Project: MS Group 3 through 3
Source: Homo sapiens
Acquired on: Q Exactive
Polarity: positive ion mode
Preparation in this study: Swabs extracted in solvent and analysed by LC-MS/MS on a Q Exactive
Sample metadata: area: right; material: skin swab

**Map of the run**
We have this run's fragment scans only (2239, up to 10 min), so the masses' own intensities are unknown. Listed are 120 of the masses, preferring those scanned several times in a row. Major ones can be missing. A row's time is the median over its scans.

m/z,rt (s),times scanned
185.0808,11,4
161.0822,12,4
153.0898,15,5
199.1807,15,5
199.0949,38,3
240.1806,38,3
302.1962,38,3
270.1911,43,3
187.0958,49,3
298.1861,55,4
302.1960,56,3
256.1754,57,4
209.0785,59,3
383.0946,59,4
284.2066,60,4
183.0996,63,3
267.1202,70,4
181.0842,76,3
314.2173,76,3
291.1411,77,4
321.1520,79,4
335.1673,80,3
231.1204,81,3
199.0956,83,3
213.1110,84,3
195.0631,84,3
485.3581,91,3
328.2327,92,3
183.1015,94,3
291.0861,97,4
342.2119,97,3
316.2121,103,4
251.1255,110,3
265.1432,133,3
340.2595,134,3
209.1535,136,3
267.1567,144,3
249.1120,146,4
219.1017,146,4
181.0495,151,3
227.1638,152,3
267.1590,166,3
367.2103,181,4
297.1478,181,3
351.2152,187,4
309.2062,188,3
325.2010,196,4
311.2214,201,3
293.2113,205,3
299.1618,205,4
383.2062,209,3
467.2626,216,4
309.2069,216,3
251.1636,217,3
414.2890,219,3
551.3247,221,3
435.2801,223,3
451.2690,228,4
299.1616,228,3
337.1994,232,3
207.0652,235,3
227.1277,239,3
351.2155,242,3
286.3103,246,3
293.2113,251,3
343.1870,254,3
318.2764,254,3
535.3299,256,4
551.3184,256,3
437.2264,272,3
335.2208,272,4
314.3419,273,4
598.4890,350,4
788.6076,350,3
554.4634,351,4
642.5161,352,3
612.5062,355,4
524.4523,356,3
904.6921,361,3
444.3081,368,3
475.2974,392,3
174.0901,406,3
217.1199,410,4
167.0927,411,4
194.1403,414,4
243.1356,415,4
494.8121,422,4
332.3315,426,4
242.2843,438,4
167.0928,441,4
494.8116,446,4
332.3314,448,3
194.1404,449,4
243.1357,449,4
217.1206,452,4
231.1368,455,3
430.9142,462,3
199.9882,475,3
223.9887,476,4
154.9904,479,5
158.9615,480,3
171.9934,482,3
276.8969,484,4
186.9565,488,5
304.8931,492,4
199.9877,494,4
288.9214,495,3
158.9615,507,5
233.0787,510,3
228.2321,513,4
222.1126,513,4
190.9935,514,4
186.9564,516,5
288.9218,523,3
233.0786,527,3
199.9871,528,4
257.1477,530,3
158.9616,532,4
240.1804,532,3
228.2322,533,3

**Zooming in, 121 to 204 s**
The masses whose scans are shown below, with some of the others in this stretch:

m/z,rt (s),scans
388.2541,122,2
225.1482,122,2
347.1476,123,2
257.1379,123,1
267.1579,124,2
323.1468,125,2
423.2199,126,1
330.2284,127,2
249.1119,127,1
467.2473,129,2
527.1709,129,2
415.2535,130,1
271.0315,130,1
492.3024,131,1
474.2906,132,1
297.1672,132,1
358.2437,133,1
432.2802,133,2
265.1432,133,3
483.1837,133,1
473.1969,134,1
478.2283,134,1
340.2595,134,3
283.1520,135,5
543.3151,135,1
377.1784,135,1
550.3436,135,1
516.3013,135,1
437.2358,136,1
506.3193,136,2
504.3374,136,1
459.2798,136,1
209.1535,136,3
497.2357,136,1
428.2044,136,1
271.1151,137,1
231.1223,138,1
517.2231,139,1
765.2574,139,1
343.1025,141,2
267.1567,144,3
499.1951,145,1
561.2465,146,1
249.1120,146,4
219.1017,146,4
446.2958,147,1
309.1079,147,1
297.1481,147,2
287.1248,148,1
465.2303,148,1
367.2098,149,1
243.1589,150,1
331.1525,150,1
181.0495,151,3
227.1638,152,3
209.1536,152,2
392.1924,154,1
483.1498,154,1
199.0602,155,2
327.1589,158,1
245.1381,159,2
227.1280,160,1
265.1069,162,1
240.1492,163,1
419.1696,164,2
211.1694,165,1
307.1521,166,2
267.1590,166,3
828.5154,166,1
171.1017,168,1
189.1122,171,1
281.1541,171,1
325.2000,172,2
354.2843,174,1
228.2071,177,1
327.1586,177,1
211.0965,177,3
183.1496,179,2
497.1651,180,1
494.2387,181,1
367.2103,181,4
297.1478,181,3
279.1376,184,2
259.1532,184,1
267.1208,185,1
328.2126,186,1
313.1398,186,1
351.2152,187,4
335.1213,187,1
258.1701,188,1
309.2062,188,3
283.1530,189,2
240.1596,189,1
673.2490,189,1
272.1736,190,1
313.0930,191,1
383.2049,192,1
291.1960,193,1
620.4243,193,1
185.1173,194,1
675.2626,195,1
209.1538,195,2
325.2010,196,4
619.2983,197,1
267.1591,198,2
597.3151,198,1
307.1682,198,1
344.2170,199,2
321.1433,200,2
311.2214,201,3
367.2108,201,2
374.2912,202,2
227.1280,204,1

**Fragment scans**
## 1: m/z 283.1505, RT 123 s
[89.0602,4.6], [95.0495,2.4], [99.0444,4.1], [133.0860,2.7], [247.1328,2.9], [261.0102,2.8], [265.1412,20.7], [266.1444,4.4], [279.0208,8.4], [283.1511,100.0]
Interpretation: Likely formula C13H24O5 ([M+Na]+, ion C13H24NaO5+). Confidence 0.83.
Fragment ions:
- 89.0602 C4H9O2+
- 95.0495 C6H7O+
- 99.0444 C5H7O2+
- 265.1412 C13H22NaO4+
- 283.1511 precursor

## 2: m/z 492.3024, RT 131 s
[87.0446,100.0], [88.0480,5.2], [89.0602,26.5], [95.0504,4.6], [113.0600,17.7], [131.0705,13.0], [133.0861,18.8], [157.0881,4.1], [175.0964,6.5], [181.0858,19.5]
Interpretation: Tentatively OCCOCCOCCOCCOCCOOCCOCCOCCOCCOCCO or a related isomer (C20H42O12, [M+NH4]+). Confidence 0.52. Class: Organooxygen compounds.
Fragment ions:
- 87.0446 C4H7O2+
- 89.0602 C4H9O2+
- 113.0600 C6H9O2+
- 131.0705 C6H11O3+
- 175.0964 C8H15O4+
- 181.0858 C10H13O3+
Candidates for C20H42O12 [M+NH4]+, with the chance of each:
- OCCOCCOCCOCCOCCOOCCOCCOCCOCCOCCO 0.20
- other 0.80

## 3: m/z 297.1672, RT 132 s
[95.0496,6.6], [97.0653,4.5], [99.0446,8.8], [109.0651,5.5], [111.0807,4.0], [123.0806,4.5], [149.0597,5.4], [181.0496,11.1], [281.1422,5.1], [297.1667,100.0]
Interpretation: Best ion formula, uncertain: C14H26NaO5+. Confidence 0.68.
Fragment ions:
- 95.0496 C6H7O+
- 97.0653 C6H9O+
- 99.0446 C5H7O2+
- 109.0651 C7H9O+
- 111.0807 C7H11O+
- 123.0806 C8H11O+
- 149.0597 C9H9O2+
- 297.1667 precursor

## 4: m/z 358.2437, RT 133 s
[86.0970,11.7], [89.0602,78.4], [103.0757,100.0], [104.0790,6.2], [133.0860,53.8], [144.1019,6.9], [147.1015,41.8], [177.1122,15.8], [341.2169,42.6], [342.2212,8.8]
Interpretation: [M+NH4]+ of C15H32O8, probably COCCOCCOCCOCCOCCOCCOCCO. Confidence 0.75. Class: Organooxygen compounds.
Fragment ions:
- 89.0602 C4H9O2+
- 103.0757 C5H11O2+ from *CCOCCOC
- 147.1015 C7H15O3+ from *CCOCCOCCOC
- 177.1122 C8H17O4+
- 341.2169 C15H33O8+
Candidates for C15H32O8 [M+NH4]+, with the chance of each:
- COCCOCCOCCOCCOCCOCCOCCO 0.75
- other 0.25

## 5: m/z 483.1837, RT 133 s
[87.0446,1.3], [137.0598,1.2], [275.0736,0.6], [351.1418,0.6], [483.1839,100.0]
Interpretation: Likely formula C21H32O11 ([M+Na]+, ion C21H32NaO11+). A better scan would help confirm this. Confidence 0.91.
Fragment ions:
- 87.0446 C4H7O2+
- 137.0598 C8H9O2+
- 275.0736 C9H16NaO8+
- 351.1418 C16H24NaO7+
- 483.1839 precursor

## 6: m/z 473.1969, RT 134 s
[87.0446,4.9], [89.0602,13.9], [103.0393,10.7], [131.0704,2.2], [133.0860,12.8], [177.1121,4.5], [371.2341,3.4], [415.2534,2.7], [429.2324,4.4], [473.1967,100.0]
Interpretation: By mass alone: 131.0704 C6H11O3+, 103.0393 C4H7O3+, 89.0602 C4H9O2+, 87.0446 C4H7O2+. Commonly read as 89.0602 (polyethylene glycol unit), though other structures fit.

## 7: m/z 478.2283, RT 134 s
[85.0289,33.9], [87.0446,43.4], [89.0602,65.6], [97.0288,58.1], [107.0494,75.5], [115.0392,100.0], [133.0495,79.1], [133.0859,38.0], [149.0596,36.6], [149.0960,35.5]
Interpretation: Elutes with scan 5, and together they fit one molecule, C21H32O11, as [M+Na]+ there and [M+NH4]+ here. Tentatively CC(CCc1ccc(O)cc1)OC1OC(COC2OCC(O)(CO)C2O)C(O)C(O)C1O or a related isomer (C21H32O11, [M+NH4]+). Confidence 0.62. Class: Fatty Acyls.
Fragment ions:
- 85.0289 C4H5O2+
- 87.0446 C4H7O2+
- 89.0602 C4H9O2+
- 97.0288 C5H5O2+
- 107.0494 C7H7O+
- 115.0392 C5H7O3+
- 133.0495 C5H9O4+
- 149.0596 C9H9O2+
- 149.0960 C10H13O+

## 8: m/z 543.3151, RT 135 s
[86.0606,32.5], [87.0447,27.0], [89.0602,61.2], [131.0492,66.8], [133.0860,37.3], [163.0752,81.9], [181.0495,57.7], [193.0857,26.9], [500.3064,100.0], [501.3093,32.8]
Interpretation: By mass alone: 89.0602 C4H9O2+, 87.0447 C4H7O2+, 86.0606 C4H8NO+. Commonly read as 89.0602 (polyethylene glycol unit), though other structures fit.

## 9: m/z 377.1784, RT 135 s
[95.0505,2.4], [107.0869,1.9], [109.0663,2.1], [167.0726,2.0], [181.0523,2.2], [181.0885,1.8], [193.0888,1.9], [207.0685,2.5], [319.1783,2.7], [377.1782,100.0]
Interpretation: Unassigned.

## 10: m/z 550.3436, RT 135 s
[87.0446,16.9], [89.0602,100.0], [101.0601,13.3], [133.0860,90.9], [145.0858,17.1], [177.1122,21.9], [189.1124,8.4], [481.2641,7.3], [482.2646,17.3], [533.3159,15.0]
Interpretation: Tentatively OCCOCCOCCOCC(COCCOCCO)(COCCOCCO)COCCOCCO or a related isomer (C23H48O13, [M+NH4]+). Confidence 0.51.
Fragment ions:
- 87.0446 C4H7O2+
- 89.0602 C4H9O2+
- 101.0601 C5H9O2+
- 145.0858 C7H13O3+
- 177.1122 C8H17O4+
- 189.1124 C9H17O4+
- 533.3159 C23H49O13+

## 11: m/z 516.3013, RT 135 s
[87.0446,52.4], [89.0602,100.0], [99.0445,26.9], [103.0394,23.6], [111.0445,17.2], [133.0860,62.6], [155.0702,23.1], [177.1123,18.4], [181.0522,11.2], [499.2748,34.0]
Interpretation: Best ion formula, uncertain: C22H46NO12+. Confidence 0.69.
Fragment ions:
- 87.0446 C4H7O2+
- 89.0602 C4H9O2+
- 99.0445 C5H7O2+
- 103.0394 C4H7O3+
- 111.0445 C6H7O2+
- 155.0702 C8H11O3+
- 177.1123 C8H17O4+
- 181.0522 C12H7NO+•
- 499.2748 C22H43O12+
Candidates for C22H42O12 [M+NH4]+, with the chance of each:
- OCCOCCOCCOCCOC1COC2C(OCCOCCOCCOCCO)COC12 0.28
- O=C(CCCCC(=O)OCCOCCOCCOCCO)OCCOCCOCCOCCO 0.06
- OCCOCCOCCOCCOCCOC1COC2C(OCCOCCOCCO)COC12 (in silico) 0.03
- other 0.63

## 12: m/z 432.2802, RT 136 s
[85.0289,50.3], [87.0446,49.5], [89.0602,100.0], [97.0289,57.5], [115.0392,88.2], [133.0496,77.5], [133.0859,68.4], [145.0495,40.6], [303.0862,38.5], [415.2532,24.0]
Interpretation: [M+NH4]+ of C18H38O10; best candidate, uncertain: Nonaethylene glycol, OCCOCCOCCOCCOCCOCCOCCOCCOCCO. Confidence 0.69. Class: Organooxygen compounds.
Fragment ions:
- 85.0289 C4H5O2+
- 87.0446 C4H7O2+
- 89.0602 C4H9O2+
- 97.0289 C5H5O2+
- 115.0392 C5H7O3+
- 133.0496 C5H9O4+
- 145.0495 C6H9O4+
- 415.2532 C18H39O10+
Candidates for C18H38O10 [M+NH4]+, with the chance of each:
- Nonaethylene glycol, OCCOCCOCCOCCOCCOCCOCCOCCOCCO 0.69
- other 0.31

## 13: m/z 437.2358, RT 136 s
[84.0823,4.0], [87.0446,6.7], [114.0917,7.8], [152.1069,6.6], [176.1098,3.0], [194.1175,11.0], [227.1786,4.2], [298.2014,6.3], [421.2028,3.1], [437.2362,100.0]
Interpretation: Comes out with scan 12, and the two masses fit one molecule, C18H38O10, as [M+NH4]+ there and [M+Na]+ here. From this scan alone: By mass alone: 114.0917 C6H12NO+, 87.0446 C4H7O2+.

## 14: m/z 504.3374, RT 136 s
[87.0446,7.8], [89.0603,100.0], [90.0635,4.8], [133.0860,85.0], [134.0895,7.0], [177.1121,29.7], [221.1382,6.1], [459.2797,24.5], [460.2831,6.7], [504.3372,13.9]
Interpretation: [M+NH4]+ of C22H46O11; best candidate, uncertain: CCOCCOCCOCCOCCOCCOCCOCCOCCOCCOCCO. Confidence 0.64. Class: Organooxygen compounds.
Fragment ions:
- 87.0446 C4H7O2+
- 89.0603 C4H9O2+
- 177.1121 C8H17O4+
- 221.1382 C10H21O5+
- 459.2797 C20H43O11+
- 504.3372 precursor
Candidates for C22H46O11 [M+NH4]+, with the chance of each:
- CCOCCOCCOCCOCCOCCOCCOCCOCCOCCOCCO 0.64
- OCCOCCOCCOCCOCCCCOCCOCCOCCOCCOCCO 0.03
- other 0.33

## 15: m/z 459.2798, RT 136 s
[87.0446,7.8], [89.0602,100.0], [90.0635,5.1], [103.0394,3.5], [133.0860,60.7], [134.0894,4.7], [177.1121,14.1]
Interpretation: [M+H]+ of C20H42O11. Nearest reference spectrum decaethylene glycol, OCCOCCOCCOCCOCCOCCOCCOCCOCCOCCO; the fit is partial, so an isomer is as likely. Compound class: Organic oxygen compounds / Organooxygen compounds.
Fragment ions:
- 87.0446 C4H7O2+
- 89.0602 C4H9O2+
- 177.1121 C8H17O4+

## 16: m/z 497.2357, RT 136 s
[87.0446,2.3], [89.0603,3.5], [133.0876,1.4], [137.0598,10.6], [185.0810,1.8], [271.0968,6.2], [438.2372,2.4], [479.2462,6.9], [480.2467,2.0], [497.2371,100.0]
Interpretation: Elutes with scan 15, and together they fit one molecule, C20H42O11, as [M+H]+ there and [M+K]+ here. Going by this scan only: By mass alone: 89.0603 C4H9O2+, 87.0446 C4H7O2+. Commonly read as 89.0603 (polyethylene glycol unit), though other structures fit.

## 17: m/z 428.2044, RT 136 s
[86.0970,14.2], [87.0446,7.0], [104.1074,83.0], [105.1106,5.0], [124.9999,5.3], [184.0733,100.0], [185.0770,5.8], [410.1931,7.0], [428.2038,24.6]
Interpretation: Probably LPC 9:1;O2, C17H34NO9P, as [M+H]+. Confidence 0.77.
Fragment ions:
- 86.0970 C5H12N+
- 87.0446 C4H7O2+
- 104.1074 C5H14NO+
- 124.9999 C2H6O4P+
- 184.0733 C5H15NO4P+
- 410.1931 C17H33NO8P+
- 428.2038 precursor

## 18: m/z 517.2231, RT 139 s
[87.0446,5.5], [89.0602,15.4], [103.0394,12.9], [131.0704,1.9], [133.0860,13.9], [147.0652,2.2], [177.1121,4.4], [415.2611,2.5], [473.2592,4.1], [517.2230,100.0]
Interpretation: Formula candidates: C19H37N2O14+ 0.16. By mass alone: 131.0704 C6H11O3+, 103.0394 C4H7O3+, 89.0602 C4H9O2+, 87.0446 C4H7O2+. Commonly read as 89.0602 (polyethylene glycol unit), though other structures fit.

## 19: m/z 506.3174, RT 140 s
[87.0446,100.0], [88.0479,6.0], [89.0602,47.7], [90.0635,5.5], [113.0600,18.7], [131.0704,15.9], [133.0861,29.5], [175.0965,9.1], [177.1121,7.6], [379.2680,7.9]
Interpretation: Best ion formula, uncertain: C21H48NO12+. Confidence 0.69. Class: Organooxygen compounds.
Fragment ions:
- 87.0446 C4H7O2+
- 89.0602 C4H9O2+
- 113.0600 C6H9O2+
- 131.0704 C6H11O3+
- 175.0965 C8H15O4+
- 177.1121 C8H17O4+
- 379.2680 C19H39O7+
Candidates for C21H44O12 [M+NH4]+, with the chance of each:
- OCCOCCOCC(COCCOCCO)(COCCOCCO)COCCOCCO 0.10
- COC(O)COCCOCCOCCOCCOCCOCCOCCOCCOCCO 0.05
- other 0.85

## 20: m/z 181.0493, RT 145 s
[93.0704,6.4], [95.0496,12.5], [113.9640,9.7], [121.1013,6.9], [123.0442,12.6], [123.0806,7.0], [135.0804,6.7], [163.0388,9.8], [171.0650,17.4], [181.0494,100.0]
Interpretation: The ion is C9H9O4+. Possibly formed in the source.

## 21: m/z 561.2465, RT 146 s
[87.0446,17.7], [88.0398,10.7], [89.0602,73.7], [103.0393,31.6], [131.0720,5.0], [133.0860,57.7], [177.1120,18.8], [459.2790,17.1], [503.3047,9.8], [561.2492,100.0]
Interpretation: By mass alone: 103.0393 C4H7O3+, 89.0602 C4H9O2+, 88.0398 C3H6NO2+, 87.0446 C4H7O2+. Commonly read as 89.0602 (polyethylene glycol unit), though other structures fit.

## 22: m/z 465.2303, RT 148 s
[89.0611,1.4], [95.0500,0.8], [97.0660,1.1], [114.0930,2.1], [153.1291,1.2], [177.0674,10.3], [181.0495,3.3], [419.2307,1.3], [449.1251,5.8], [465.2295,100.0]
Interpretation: Likely formula C19H38O11 ([M+Na]+, ion C19H38NaO11+). Confidence 0.88. Class: Carboxylic acids and derivatives. This ion alone may not settle the call.
Fragment ions:
- 95.0500 C6H7O+
- 181.0495 C9H9O4+
- 465.2295 precursor

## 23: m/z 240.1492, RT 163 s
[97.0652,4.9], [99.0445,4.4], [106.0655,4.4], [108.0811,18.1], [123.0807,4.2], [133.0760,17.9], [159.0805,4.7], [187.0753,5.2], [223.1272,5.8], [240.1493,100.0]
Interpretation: [M+H]+ of C15H17N3; best candidate, uncertain: Ditolylguanidine, Cc1ccccc1N=C(N)Nc1ccccc1C.

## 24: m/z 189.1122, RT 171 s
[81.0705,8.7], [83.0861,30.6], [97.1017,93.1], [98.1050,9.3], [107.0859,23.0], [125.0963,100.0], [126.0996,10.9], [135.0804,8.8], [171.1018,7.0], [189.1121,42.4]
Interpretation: Likely formula C9H16O4 ([M+H]+, ion C9H17O4+). Confidence 0.95. Class: Fatty Acyls.
Fragment ions:
- 81.0705 C6H9+
- 83.0861 C6H11+
- 97.1017 C7H13+
- 107.0859 C8H11+
- 125.0963 C8H13O+
- 135.0804 C9H11O+
- 171.1018 C9H15O3+
- 189.1121 precursor
Candidates for C9H16O4 [M+H]+, with the chance of each:
- Azelaic acid, O=C(O)CCCCCCCC(=O)O 0.50
- 3-ethylheptanedioic acid, CCC(CCCC(=O)O)CC(=O)O 0.03
- 3,4-dimethylheptanedioic acid, CC(CCC(=O)O)C(C)CC(=O)O 0.03
- other 0.44

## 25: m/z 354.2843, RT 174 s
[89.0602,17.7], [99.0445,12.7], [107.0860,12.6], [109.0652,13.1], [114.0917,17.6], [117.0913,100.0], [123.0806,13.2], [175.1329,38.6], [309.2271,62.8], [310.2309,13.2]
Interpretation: Likely formula C17H36O6 ([M+NH4]+, ion C17H40NO6+). Confidence 0.90.
Fragment ions:
- 89.0602 C4H9O2+
- 99.0445 C5H7O2+
- 107.0860 C8H11+
- 109.0652 C7H9O+
- 117.0913 C6H13O2+
- 123.0806 C8H11O+
- 175.1329 C9H19O3+
- 309.2271 C15H33O6+
Candidates for C17H36O6 [M+NH4]+, with the chance of each:
- CCOCC(C)OCC(C)OCC(C)OCC(C)OCC(C)O 0.17
- CCOC(C)COC(C)COC(C)COC(C)COC(C)CO 0.05
- other 0.78

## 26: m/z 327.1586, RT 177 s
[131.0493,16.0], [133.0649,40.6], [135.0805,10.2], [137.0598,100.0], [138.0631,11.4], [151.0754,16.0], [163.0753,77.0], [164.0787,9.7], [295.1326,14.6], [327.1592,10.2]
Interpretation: The ion is C20H23O4+. Confidence 1.00.
Fragment ions:
- 131.0493 C9H7O+
- 133.0649 C9H9O+
- 135.0805 C9H11O+
- 137.0598 C8H9O2+
- 151.0754 C9H11O2+
- 163.0753 C10H11O2+
- 295.1326 C19H19O3+
- 327.1592 precursor

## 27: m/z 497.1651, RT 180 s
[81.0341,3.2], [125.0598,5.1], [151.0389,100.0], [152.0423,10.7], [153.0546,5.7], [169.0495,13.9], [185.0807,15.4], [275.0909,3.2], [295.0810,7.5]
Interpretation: The ion is C23H29O12+. Confidence 1.00. Class: Tannins.
Fragment ions:
- 125.0598 C7H9O2+
- 151.0389 C8H7O3+
- 153.0546 C8H9O3+
- 169.0495 C8H9O4+
- 185.0807 C9H13O4+
- 295.0810 C14H15O7+

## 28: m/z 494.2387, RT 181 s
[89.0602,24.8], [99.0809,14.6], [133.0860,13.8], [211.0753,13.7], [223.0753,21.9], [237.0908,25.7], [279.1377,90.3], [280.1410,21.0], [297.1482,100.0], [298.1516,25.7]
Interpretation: Likely formula C25H32O9 ([M+NH4]+, ion C25H36NO9+). Confidence 0.99.
Fragment ions:
- 89.0602 C4H9O2+
- 99.0809 C6H11O+
- 211.0753 C14H11O2+
- 223.0753 C15H11O2+
- 237.0908 C16H13O2+
- 297.1482 C19H21O3+

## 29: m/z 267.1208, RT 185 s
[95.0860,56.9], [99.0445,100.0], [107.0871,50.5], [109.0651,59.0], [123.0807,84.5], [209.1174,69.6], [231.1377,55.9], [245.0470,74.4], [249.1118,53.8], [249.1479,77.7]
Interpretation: Neutral losses: H2O to 249.1118. By mass alone: 123.0807 C8H11O+, 109.0651 C7H9O+, 99.0445 C5H7O2+, 95.0860 C7H11+.

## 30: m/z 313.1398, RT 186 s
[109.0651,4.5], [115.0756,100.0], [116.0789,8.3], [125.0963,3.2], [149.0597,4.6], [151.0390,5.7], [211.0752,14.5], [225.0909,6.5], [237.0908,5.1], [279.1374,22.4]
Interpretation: Best ion formula, uncertain: C12H26O7P+. This ion alone may not settle the call. Confidence 0.65.
Fragment ions:
- 109.0651 C7H9O+
- 115.0756 C6H11O2+
- 149.0597 C9H9O2+
- 151.0390 C8H7O3+

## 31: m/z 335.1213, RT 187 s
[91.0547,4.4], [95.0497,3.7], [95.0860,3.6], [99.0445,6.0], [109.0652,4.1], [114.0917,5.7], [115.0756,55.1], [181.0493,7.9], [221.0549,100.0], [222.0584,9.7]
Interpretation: Best ion formula, uncertain: C12H25NaO7P+. Confidence 0.74.
Fragment ions:
- 91.0547 C7H7+
- 99.0445 C5H7O2+
- 109.0652 C7H9O+
- 115.0756 C6H11O2+
- 181.0493 C9H9O4+
- 221.0549 C6H15NaO5P+

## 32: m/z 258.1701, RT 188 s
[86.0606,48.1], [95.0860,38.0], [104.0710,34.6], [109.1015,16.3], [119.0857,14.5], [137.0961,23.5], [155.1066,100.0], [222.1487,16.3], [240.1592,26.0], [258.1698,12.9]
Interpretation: Likely formula C13H23NO4 ([M+H]+, ion C13H24NO4+). Confidence 0.89.
Fragment ions:
- 86.0606 C4H8NO+
- 95.0860 C7H11+
- 104.0710 C4H10NO2+
- 109.1015 C8H13+
- 119.0857 C9H11+
- 137.0961 C9H13O+
- 155.1066 C9H15O2+
- 222.1487 C13H20NO2+
- 240.1592 C13H22NO3+
- 258.1698 precursor

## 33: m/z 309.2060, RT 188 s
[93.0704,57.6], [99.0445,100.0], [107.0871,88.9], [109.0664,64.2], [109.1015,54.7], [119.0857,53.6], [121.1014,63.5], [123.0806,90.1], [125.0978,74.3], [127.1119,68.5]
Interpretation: The ion is C18H29O4+. Confidence 1.00.
Fragment ions:
- 93.0704 C7H9+
- 99.0445 C5H7O2+
- 109.1015 C8H13+
- 119.0857 C9H11+
- 121.1014 C9H13+
- 123.0806 C8H11O+
- 127.1119 C8H15O+

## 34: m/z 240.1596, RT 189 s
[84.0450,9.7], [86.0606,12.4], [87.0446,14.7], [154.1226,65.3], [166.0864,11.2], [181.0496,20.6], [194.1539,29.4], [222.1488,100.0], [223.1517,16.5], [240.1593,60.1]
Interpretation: Elutes with scan 32, and the two masses fit one molecule, C13H23NO4, as [M+H]+ there and [M+H-H2O]+ here. So this ion is probably C13H22NO3+.
Fragment ions:
- 84.0450 C4H6NO+
- 86.0606 C4H8NO+
- 87.0446 C4H7O2+
- 154.1226 C9H16NO+
- 166.0864 C9H12NO2+
- 194.1539 C12H20NO+
- 222.1488 C13H20NO2+
- 240.1593 precursor

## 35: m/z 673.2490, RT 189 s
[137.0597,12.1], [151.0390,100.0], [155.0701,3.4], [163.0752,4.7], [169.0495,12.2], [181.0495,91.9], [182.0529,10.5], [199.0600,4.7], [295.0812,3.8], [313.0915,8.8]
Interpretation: The ion is C34H41O14+. Confidence 0.97.
Fragment ions:
- 137.0597 C8H9O2+
- 151.0390 C8H7O3+
- 163.0752 C10H11O2+
- 169.0495 C8H9O4+
- 181.0495 C9H9O4+
- 199.0600 C9H11O5+
- 313.0915 C14H17O8+

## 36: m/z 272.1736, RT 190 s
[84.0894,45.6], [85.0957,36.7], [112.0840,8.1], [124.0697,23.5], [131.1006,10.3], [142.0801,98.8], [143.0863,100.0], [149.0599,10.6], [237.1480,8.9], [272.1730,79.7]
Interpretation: Unknown.

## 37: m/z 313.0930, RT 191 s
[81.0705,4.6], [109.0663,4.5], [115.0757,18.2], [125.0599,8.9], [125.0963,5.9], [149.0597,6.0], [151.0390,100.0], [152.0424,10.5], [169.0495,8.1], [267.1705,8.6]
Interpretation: The ion is C14H17O8+. Confidence 0.98.
Fragment ions:
- 81.0705 C6H9+
- 115.0757 C6H11O2+
- 125.0599 C7H9O2+
- 125.0963 C8H13O+
- 149.0597 C9H9O2+
- 151.0390 C8H7O3+
- 169.0495 C8H9O4+

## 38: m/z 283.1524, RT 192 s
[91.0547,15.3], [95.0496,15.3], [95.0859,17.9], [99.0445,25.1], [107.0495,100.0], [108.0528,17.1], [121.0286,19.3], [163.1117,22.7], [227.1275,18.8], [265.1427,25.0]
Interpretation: Likely formula C15H22O5 ([M+H]+, ion C15H23O5+). Confidence 0.91.
Fragment ions:
- 91.0547 C7H7+
- 95.0496 C6H7O+
- 95.0859 C7H11+
- 99.0445 C5H7O2+
- 107.0495 C7H7O+
- 121.0286 C7H5O2+
- 163.1117 C11H15O+
- 227.1275 C12H19O4+
- 265.1427 C15H21O4+

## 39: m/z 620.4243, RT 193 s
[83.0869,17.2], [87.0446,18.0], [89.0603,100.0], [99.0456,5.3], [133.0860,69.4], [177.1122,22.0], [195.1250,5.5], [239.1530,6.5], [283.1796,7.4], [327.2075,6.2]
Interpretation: Best ion formula, uncertain: C28H62NO13+. Confidence 0.51.
Fragment ions:
- 87.0446 C4H7O2+
- 89.0603 C4H9O2+
- 177.1122 C8H17O4+

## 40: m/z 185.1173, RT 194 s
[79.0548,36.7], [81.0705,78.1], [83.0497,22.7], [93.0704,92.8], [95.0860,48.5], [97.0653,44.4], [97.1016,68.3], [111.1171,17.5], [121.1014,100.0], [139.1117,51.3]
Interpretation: Likely formula C10H16O3 ([M+H]+, ion C10H17O3+). Confidence 0.87.
Fragment ions:
- 79.0548 C6H7+
- 81.0705 C6H9+
- 83.0497 C5H7O+
- 93.0704 C7H9+
- 95.0860 C7H11+
- 97.0653 C6H9O+
- 97.1016 C7H13+
- 111.1171 C8H15+
- 121.1014 C9H13+
- 139.1117 C9H15O+

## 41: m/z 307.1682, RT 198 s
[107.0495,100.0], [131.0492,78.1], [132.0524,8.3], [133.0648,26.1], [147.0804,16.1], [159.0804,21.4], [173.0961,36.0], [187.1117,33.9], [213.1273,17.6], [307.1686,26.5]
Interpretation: The ion is C21H23O2+. Confidence 0.98.
Fragment ions:
- 107.0495 C7H7O+
- 131.0492 C9H7O+
- 133.0648 C9H9O+
- 147.0804 C10H11O+
- 159.0804 C11H11O+
- 173.0961 C12H13O+
- 187.1117 C13H15O+
- 213.1273 C15H17O+
- 307.1686 precursor

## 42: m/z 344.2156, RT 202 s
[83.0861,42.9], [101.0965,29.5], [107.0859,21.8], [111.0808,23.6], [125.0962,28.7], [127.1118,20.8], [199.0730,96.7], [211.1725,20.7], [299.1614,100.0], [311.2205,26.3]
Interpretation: By mass alone: 127.1118 C8H15O+, 125.0962 C8H13O+, 111.0808 C7H11O+, 107.0859 C8H11+, 101.0965 C6H13O+, 83.0861 C6H11+.

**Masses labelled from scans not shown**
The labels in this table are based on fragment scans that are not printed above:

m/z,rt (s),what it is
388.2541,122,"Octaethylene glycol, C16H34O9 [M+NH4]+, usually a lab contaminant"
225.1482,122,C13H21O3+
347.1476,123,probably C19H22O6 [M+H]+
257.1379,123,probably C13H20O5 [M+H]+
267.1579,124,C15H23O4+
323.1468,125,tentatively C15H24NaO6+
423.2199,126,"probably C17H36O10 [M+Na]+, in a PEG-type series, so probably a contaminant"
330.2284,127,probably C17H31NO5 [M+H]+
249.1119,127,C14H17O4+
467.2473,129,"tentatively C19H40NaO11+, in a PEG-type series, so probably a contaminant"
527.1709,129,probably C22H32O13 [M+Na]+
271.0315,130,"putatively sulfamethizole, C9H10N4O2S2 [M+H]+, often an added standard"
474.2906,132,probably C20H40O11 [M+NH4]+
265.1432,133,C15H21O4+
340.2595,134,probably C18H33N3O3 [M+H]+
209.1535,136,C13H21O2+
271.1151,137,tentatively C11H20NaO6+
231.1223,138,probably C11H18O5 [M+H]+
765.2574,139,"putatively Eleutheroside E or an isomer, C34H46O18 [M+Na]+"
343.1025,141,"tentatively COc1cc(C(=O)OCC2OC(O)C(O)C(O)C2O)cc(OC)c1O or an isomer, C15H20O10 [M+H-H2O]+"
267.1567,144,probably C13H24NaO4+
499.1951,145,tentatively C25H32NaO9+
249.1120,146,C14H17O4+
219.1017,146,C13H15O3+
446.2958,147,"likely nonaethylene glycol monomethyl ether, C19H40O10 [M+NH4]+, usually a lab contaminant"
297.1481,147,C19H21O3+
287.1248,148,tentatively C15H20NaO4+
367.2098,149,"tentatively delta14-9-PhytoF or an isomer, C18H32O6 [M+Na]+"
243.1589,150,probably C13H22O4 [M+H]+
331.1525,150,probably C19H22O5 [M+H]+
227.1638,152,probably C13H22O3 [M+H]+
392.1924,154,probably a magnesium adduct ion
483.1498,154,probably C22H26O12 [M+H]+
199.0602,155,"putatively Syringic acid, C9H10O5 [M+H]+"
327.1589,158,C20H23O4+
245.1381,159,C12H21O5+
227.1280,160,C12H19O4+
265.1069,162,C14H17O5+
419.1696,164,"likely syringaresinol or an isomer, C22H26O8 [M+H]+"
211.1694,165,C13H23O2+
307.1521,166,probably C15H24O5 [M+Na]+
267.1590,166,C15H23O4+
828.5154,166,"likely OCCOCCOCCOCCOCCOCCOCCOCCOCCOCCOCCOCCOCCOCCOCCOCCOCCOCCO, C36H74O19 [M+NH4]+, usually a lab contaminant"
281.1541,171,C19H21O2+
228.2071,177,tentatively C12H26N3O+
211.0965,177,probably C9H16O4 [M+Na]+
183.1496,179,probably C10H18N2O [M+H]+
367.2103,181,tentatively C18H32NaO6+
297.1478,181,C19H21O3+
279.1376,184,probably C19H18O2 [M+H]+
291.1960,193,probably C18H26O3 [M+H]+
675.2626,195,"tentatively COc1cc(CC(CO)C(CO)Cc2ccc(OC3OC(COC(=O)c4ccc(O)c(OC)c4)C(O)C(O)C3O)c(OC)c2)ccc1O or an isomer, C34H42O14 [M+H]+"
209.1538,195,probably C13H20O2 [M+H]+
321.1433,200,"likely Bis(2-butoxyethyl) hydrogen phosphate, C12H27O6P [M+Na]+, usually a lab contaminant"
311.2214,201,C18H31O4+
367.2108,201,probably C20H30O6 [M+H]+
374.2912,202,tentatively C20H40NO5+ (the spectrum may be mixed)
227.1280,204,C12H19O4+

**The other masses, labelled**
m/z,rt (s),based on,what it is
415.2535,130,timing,"probably [M+H]+ of the molecule that gives 432.2802 (tentatively Nonaethylene glycol), usually a lab contaminant"
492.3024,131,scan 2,"tentatively OCCOCCOCCOCCOCCOOCCOCCOCCOCCOCCO or an isomer, C20H42O12 [M+NH4]+, usually a lab contaminant"
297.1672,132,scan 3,tentatively C14H26NaO5+
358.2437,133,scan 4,"likely COCCOCCOCCOCCOCCOCCOCCO, C15H32O8 [M+NH4]+, usually a lab contaminant"
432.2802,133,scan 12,"tentatively Nonaethylene glycol, C18H38O10 [M+NH4]+, usually a lab contaminant"
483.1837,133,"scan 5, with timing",probably [M+Na]+ of the molecule that gives 478.2283 (C21H32O11)
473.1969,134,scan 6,unknown
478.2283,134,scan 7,"tentatively CC(CCc1ccc(O)cc1)OC1OC(COC2OCC(O)(CO)C2O)C(O)C(O)C1O or an isomer, C21H32O11 [M+NH4]+"
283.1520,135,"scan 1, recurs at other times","probably C13H24O5 [M+Na]+ (perhaps background, or a peak's tail)"
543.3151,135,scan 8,unknown
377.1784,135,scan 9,unknown
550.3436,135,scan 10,"tentatively OCCOCCOCCOCC(COCCOCCO)(COCCOCCO)COCCOCCO or an isomer, C23H48O13 [M+NH4]+, usually a lab contaminant"
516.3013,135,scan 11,tentatively C22H46NO12+
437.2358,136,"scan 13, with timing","probably [M+Na]+ of the molecule that gives 432.2802 (tentatively Nonaethylene glycol), usually a lab contaminant"
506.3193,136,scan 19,tentatively C21H48NO12+
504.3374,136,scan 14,"tentatively CCOCCOCCOCCOCCOCCOCCOCCOCCOCCOCCO, C22H46O11 [M+NH4]+, usually a lab contaminant"
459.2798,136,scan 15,"tentatively decaethylene glycol or an isomer, C20H42O11 [M+H]+, usually a lab contaminant"
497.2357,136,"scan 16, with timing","probably [M+K]+ of the molecule that gives 459.2798 (tentatively decaethylene glycol or an isomer), usually a lab contaminant"
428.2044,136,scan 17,"likely LPC 9:1;O2, C17H34NO9P [M+H]+"
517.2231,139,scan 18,unknown
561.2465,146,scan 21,unknown
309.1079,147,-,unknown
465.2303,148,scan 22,probably C19H38O11 [M+Na]+
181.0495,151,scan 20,probably C9H9O4+
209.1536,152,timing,probably [M+H-H2O]+ of the molecule that gives 227.1638 (C13H22O3)
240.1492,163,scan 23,"tentatively Ditolylguanidine, C15H17N3 [M+H]+, usually a lab contaminant"
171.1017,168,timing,probably [M+H-H2O]+ of the molecule that gives 189.1122 (C9H16O4)
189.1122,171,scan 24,probably C9H16O4 [M+H]+
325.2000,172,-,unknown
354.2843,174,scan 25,probably C17H36O6 [M+NH4]+
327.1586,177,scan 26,C20H23O4+
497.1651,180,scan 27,C23H29O12+
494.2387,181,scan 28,probably C25H32O9 [M+NH4]+
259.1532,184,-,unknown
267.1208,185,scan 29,unknown
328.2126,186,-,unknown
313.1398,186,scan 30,tentatively C12H26O7P+
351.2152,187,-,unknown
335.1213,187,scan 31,tentatively C12H25NaO7P+
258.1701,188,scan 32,probably C13H23NO4 [M+H]+
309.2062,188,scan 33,C18H29O4+
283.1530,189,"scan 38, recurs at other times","probably C15H22O5 [M+H]+ (perhaps background, or a peak's tail)"
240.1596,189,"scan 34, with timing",probably [M+H-H2O]+ of the molecule that gives 258.1701 (C13H23NO4)
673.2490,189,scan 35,C34H41O14+
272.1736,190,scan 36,unknown
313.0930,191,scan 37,C14H17O8+
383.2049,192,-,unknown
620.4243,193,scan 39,tentatively C28H62NO13+
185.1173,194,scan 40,probably C10H16O3 [M+H]+
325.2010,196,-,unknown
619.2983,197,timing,"probably [2M+Na]+ of the molecule that gives 321.1433 (likely Bis(2-butoxyethyl) hydrogen phosphate), usually a lab contaminant"
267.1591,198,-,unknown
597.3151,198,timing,"probably [2M+H]+ of the molecule that gives 321.1433 (likely Bis(2-butoxyethyl) hydrogen phosphate), usually a lab contaminant"
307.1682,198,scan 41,C21H23O2+
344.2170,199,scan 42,unknown

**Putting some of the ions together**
- At 133 s, 3 masses probably come from one molecule, tentatively Nonaethylene glycol (C18H38O10), usually a lab contaminant: 432.2802 [M+NH4]+, 415.2535 [M+H]+ and 437.2358 [M+Na]+.
- At 134 s, 2 masses probably come from one molecule, tentatively CC(CCc1ccc(O)cc1)OC1OC(COC2OCC(O)(CO)C2O)C(O)C(O)C1O or an isomer (C21H32O11): 478.2283 [M+NH4]+ and 483.1837 [M+Na]+.
- At 136 s, 2 masses probably come from one molecule, tentatively decaethylene glycol or an isomer (C20H42O11), usually a lab contaminant: 459.2798 [M+H]+ and 497.2357 [M+K]+.
- At 152 s, 2 masses probably come from one molecule, C13H22O3: 227.1638 [M+H]+ and 209.1536 [M+H-H2O]+.
- At 171 s, 2 masses probably come from one molecule, C9H16O4: 189.1122 [M+H]+ and 171.1017 [M+H-H2O]+.
- At 188 s, 2 masses probably come from one molecule, C13H23NO4: 258.1701 [M+H]+ and 240.1596 [M+H-H2O]+.
- At 200 s, 3 masses probably come from one molecule, likely Bis(2-butoxyethyl) hydrogen phosphate (C12H27O6P), usually a lab contaminant: 321.1433 [M+Na]+, 597.3151 [2M+H]+ and 619.2983 [2M+Na]+.